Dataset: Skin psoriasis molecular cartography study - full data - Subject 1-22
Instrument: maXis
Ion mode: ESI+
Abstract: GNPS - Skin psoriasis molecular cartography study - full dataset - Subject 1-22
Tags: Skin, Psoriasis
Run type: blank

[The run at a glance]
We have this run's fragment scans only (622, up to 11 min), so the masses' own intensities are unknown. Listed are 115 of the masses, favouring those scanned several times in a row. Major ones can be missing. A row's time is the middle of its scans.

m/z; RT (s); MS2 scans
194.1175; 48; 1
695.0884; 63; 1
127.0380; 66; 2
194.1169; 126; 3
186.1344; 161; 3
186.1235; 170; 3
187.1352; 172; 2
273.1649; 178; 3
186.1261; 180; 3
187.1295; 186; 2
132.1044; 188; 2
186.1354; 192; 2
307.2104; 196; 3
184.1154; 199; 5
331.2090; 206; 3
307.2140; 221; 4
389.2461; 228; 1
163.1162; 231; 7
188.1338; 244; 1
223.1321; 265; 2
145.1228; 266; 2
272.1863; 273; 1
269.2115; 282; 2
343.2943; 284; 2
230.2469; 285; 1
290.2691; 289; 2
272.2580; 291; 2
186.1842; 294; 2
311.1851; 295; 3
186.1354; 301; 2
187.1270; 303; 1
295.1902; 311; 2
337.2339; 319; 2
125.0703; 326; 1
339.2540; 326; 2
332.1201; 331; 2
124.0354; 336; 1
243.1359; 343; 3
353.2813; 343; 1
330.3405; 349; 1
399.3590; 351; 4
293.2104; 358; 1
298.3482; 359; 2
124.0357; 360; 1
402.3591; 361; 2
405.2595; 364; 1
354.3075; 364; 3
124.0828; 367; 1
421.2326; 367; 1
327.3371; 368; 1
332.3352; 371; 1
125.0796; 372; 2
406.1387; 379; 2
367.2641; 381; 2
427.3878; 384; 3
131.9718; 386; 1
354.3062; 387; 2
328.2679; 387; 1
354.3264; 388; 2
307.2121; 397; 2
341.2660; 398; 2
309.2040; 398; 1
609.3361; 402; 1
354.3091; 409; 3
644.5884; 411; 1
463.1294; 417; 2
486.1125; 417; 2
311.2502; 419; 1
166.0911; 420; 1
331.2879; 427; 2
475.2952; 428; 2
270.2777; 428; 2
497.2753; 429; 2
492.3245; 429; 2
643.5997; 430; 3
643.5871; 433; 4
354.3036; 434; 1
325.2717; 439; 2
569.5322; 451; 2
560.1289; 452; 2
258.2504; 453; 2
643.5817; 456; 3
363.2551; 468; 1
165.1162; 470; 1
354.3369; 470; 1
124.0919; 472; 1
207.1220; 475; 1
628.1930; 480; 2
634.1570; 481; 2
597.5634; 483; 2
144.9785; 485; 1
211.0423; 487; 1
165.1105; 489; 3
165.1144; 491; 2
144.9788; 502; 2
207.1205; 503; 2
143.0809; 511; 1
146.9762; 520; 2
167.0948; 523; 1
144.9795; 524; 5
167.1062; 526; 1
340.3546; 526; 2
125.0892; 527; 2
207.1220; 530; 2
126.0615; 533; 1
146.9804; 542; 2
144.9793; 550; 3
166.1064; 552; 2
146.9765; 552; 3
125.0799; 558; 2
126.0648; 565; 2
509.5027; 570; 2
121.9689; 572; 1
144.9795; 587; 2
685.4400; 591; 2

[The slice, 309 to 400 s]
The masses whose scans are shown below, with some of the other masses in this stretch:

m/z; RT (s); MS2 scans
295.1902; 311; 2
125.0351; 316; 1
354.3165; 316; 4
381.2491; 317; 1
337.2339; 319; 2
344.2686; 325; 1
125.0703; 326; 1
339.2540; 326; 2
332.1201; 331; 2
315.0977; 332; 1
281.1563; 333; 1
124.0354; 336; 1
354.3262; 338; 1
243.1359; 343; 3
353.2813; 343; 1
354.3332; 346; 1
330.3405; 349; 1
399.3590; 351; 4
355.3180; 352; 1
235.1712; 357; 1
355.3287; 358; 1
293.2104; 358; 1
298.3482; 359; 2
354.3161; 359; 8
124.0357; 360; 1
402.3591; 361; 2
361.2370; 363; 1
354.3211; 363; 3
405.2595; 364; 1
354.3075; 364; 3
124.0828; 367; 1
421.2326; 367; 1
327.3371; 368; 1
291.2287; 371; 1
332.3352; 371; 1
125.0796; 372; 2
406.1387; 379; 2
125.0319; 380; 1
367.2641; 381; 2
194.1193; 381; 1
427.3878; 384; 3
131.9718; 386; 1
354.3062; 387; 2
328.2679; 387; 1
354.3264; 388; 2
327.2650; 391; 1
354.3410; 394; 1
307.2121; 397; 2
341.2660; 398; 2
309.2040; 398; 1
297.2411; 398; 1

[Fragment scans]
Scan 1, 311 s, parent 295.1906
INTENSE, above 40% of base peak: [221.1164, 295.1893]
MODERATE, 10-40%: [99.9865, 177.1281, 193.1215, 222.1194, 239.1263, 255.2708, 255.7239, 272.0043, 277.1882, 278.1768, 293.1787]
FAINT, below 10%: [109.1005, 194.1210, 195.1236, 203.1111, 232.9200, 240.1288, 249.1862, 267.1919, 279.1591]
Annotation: Likely formula C17H26O4 ([M+H]+, ion C17H27O4+). Confidence 0.73.
Peak assignments:
- 109.1005 C8H13+
- 177.1281 C12H17O+
- 193.1215 C12H17O2+
- 221.1164 C13H17O3+ (loss of C4H10O)
- 239.1263 C13H19O4+ (loss of C4H8)
- 249.1862 C16H25O2+ (loss of CH2O2)
- 279.1591 C16H23O4+ (loss of CH4)
- 295.1893 C17H27O4+ (precursor)

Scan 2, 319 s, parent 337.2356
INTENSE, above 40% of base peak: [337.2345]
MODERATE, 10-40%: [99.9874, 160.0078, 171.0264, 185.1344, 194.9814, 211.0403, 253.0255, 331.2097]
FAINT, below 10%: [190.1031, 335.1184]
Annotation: Tentative composition C18H34NaO4+. Another ion of the same compound would help confirm this.

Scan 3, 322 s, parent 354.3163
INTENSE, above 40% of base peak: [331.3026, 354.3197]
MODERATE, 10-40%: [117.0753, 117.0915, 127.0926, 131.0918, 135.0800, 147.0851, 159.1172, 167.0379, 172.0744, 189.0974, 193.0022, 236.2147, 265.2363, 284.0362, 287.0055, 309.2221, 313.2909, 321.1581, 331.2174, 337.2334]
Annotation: By mass alone: 159.1172 C12H15+, 117.0915 C6H13O2+.

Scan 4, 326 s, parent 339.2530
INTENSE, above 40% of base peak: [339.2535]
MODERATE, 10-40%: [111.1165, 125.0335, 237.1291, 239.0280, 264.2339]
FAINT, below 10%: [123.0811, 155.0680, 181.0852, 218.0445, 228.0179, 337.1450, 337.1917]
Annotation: Tentative composition C20H35O4+.

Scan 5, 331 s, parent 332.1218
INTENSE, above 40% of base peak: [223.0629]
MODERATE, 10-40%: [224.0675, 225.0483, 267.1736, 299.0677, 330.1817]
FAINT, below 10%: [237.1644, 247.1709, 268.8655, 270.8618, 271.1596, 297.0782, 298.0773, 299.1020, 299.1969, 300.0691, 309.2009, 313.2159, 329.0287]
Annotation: Likely formula C15H15N7O ([M+Na]+, ion C15H15N7NaO+). Confidence 0.79.
Peak assignments:
- 223.0629 C12H7N4O+
- 225.0483 C8H6N6NaO+
Chance of each structure for C15H15N7O [M+Na]+:
- 0.34 Sapanisertib, CC(C)n1nc(-c2ccc3oc(N)nc3c2)c2c(N)ncnc21
- 0.66 none of these

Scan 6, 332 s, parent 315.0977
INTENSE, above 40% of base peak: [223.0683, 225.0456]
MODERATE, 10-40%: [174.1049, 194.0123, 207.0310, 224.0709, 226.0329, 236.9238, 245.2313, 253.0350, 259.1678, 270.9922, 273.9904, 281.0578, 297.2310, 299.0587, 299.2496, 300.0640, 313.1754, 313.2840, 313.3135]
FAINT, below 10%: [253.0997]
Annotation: Tentative composition C15H12N6NaO+. Another ion of the same compound would help confirm this. Much of the strong signal is not assigned to this ion.

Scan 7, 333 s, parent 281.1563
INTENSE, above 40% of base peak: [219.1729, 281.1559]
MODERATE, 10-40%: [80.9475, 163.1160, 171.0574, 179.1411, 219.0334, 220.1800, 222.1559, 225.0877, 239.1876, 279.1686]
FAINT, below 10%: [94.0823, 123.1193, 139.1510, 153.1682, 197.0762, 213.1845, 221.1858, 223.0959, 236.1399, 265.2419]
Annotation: Tentative composition C16H25O2S+.

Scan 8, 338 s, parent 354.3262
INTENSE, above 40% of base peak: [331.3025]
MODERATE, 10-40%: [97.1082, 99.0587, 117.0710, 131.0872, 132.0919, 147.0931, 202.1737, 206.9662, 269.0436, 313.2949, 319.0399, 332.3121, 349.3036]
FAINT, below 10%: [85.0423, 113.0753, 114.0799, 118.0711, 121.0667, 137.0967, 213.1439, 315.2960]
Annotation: By mass alone: 137.0967 C9H13O+, 117.0710 C9H9+.

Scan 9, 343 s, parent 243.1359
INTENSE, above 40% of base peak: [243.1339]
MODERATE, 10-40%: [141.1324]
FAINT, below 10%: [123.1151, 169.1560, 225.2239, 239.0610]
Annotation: Tentative composition C14H20NaO2+.

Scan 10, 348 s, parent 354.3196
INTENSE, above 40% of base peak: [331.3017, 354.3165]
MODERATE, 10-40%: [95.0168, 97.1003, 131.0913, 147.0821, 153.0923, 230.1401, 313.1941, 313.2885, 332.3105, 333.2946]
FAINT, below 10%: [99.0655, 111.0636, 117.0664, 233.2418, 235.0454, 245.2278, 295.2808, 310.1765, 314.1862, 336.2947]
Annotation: By mass alone: 99.0655 C3H7N4+, 97.1003 C7H13+.

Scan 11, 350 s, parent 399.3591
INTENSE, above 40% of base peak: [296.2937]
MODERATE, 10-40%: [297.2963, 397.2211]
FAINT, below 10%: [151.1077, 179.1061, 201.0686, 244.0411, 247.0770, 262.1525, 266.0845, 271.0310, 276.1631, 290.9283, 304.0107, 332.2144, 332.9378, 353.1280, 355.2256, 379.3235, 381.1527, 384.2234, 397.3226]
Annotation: Likely formula C23H46N2O3 ([M+H]+, ion C23H47N2O3+). Confidence 0.79.
Peak assignments:
- 151.1077 C5H15N2O3+
- 179.1061 C11H15O2+
- 296.2937 C19H38NO+
Chance of each structure for C23H46N2O3 [M+H]+:
- 0.49 pendecamaine, CCCCCCCCCCCCCCCC(=O)NCCC[N+](C)(C)CC(=O)[O-]
- 0.51 none of these

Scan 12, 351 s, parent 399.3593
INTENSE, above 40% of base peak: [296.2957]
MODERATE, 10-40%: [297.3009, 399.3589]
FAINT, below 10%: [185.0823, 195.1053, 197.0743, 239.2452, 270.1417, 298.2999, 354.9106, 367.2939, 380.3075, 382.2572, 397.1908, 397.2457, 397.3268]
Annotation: [M+H]+ of C23H46N2O3; probably pendecamaine, CCCCCCCCCCCCCCCC(=O)NCCC[N+](C)(C)CC(=O)[O-] or a near isomer. Confidence 0.80. Likely class: Carboxylic acids and derivatives.
Peak assignments:
- 296.2957 C19H38NO+
- 399.3589 C23H47N2O3+ (precursor)

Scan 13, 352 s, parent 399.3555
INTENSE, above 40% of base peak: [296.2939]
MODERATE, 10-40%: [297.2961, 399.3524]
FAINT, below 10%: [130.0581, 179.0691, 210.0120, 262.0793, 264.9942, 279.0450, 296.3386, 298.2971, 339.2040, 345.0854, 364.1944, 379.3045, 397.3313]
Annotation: [M+H]+ of C23H46N2O3; probably pendecamaine, CCCCCCCCCCCCCCCC(=O)NCCC[N+](C)(C)CC(=O)[O-] or a near isomer. A better scan would help confirm this. Confidence 0.75.
Peak assignments:
- 296.2939 C19H38NO+

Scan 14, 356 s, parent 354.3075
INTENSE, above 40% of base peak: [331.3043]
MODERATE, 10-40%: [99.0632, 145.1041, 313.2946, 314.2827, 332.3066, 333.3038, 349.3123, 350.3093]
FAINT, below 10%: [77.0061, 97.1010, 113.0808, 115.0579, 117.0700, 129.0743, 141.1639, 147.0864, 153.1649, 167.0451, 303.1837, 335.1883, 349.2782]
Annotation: By mass alone: 153.1649 C11H21+, 141.1639 C10H21+, 117.0700 C9H9+, 113.0808 C4H9N4+, 97.1010 C7H13+.

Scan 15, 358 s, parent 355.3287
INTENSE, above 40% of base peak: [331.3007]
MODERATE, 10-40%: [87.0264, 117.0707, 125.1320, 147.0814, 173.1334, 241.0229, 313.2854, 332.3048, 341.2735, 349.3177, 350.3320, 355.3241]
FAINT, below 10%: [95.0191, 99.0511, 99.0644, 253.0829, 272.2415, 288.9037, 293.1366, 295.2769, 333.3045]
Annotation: By mass alone: 125.1320 C9H17+, 117.0707 C9H9+.

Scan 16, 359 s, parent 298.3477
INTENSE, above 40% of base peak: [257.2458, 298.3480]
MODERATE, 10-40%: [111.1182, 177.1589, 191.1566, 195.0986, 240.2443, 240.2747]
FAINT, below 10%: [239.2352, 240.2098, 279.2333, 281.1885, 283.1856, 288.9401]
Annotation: Tentative composition C20H44N+. A better scan would help confirm this.

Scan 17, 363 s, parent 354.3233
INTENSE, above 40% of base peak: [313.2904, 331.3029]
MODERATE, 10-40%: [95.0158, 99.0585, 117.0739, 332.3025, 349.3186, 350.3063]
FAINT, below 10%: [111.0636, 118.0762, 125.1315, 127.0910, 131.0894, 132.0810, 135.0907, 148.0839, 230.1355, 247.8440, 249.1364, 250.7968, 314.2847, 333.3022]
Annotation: By mass alone: 132.0810 C9H10N+, 125.1315 C9H17+.

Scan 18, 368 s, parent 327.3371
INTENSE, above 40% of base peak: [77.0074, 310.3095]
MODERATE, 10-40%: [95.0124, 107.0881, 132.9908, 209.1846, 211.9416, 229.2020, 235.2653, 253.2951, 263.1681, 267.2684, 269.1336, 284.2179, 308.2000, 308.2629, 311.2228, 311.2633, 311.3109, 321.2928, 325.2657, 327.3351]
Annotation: Likely formula C20H42N2O ([M+H]+, ion C20H43N2O+). Much of the strong signal is not assigned to this ion.

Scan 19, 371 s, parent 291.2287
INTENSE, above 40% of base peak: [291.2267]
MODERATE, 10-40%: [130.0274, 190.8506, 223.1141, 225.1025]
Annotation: Ion formula C17H32NaO2+; adduct and structure open. Another ion of the same compound would help confirm this.

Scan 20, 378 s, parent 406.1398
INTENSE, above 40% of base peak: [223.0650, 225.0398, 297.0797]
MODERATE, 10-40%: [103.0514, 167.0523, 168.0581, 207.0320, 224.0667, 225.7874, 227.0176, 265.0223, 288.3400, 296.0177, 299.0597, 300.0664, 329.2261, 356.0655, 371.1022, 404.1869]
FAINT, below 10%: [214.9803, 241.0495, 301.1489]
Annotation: Tentative composition C17H25N3NaO5S+. Confidence 0.75.
Peak assignments:
- 167.0523 C9H11OS+
- 168.0581 C7H10N3S+
- 207.0320 C7H11O5S+
- 223.0650 C8H15O5S+
- 241.0495 C9H14NaO4S+
- 297.0797 C14H17O5S+
Chance of each structure for C17H25N3O5S [M+Na]+:
- 0.25 Veralipride, C=CCN1CCCC1CNC(=O)c1cc(S(N)(=O)=O)cc(OC)c1OC
- 0.75 none of these

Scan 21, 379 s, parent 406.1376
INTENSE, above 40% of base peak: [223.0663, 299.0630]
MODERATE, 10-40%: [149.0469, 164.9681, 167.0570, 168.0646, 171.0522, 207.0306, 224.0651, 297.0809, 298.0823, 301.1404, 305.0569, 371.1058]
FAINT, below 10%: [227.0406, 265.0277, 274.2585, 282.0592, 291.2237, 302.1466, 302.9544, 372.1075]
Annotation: Tentative composition C17H25N3NaO5S+. A better scan would help confirm this. Confidence 0.73.
Peak assignments:
- 149.0469 C8H7NO2+•
- 167.0570 C9H8N2Na+
- 168.0646 C8H10NO3+
- 171.0522 C8H8N2NaO+
- 223.0663 C11H13NO2S+•
- 282.0592 C16H12NO2S+
- 297.0809 C14H17O5S+
- 298.0823 C10H17N3NaO4S+
- 301.1404 C16H22NaO4+
- 302.1466 C14H21N3NaO3+
Chance of each structure for C17H25N3O5S [M+Na]+:
- 0.16 Veralipride, C=CCN1CCCC1CNC(=O)c1cc(S(N)(=O)=O)cc(OC)c1OC
- 0.84 none of these

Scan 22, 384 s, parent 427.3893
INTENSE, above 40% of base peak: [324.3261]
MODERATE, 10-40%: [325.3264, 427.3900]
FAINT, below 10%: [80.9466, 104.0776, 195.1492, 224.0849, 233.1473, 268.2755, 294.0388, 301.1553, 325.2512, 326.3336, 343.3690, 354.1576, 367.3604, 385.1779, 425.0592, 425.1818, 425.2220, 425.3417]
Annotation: Tentatively carboxymethyl-dimethyl-[3-(octadecanoylamino)propyl]azanium, CCCCCCCCCCCCCCCCCC(=O)NCCC[N+](C)(C)CC(=O)[O-] or a related isomer (C25H50N2O3, [M+H]+). A better scan would help confirm this. Confidence 0.55.
Peak assignments:
- 324.3261 C21H42NO+
- 427.3900 C25H51N2O3+ (precursor)

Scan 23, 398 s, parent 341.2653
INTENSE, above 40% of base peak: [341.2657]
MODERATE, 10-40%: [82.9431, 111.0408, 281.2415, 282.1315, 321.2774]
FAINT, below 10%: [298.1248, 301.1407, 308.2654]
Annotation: Ion formula C18H38NaO4+; adduct and structure open. Another ion of the same compound would help confirm this.

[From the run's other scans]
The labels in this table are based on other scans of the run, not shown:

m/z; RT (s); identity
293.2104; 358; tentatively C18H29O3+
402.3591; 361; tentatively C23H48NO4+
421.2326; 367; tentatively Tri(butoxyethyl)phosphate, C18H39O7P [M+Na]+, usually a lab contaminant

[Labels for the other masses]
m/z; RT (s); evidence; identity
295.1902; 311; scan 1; probably C17H26O4 [M+H]+
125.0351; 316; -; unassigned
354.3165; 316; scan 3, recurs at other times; unassigned (perhaps background, or a peak's tail)
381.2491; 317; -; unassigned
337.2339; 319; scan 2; tentatively C18H34NaO4+
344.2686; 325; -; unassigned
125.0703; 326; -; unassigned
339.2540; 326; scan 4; tentatively C20H35O4+
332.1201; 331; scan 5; probably C15H15N7O [M+Na]+
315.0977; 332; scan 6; tentatively C15H12N6NaO+ (the spectrum may be mixed)
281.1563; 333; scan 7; tentatively C16H25O2S+
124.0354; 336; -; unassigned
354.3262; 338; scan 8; unassigned
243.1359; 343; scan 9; tentatively C14H20NaO2+
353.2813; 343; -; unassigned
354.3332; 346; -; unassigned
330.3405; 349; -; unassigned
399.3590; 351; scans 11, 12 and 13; likely pendecamaine or an isomer, C23H46N2O3 [M+H]+, usually a lab contaminant
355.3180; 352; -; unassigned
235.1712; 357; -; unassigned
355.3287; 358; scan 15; unassigned
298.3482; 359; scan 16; tentatively C20H44N+
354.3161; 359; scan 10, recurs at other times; unassigned (perhaps background, or a peak's tail)
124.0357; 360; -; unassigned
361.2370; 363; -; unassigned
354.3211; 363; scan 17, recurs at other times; unassigned (perhaps background, or a peak's tail)
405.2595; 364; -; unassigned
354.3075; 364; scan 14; unassigned
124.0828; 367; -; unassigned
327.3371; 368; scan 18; probably C20H42N2O [M+H]+ (the spectrum may be mixed)
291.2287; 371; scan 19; probably C17H32NaO2+
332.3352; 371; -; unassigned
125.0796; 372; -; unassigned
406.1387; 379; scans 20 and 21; tentatively C17H25N3NaO5S+
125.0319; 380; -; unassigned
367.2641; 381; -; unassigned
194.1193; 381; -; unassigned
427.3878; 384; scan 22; tentatively carboxymethyl-dimethyl-[3-(octadecanoylamino)propyl]azanium or an isomer, C25H50N2O3 [M+H]+, usually a lab contaminant
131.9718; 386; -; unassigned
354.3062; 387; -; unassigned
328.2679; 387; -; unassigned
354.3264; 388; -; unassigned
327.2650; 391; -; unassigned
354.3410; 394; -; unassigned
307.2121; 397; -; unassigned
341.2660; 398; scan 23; probably C18H38NaO4+
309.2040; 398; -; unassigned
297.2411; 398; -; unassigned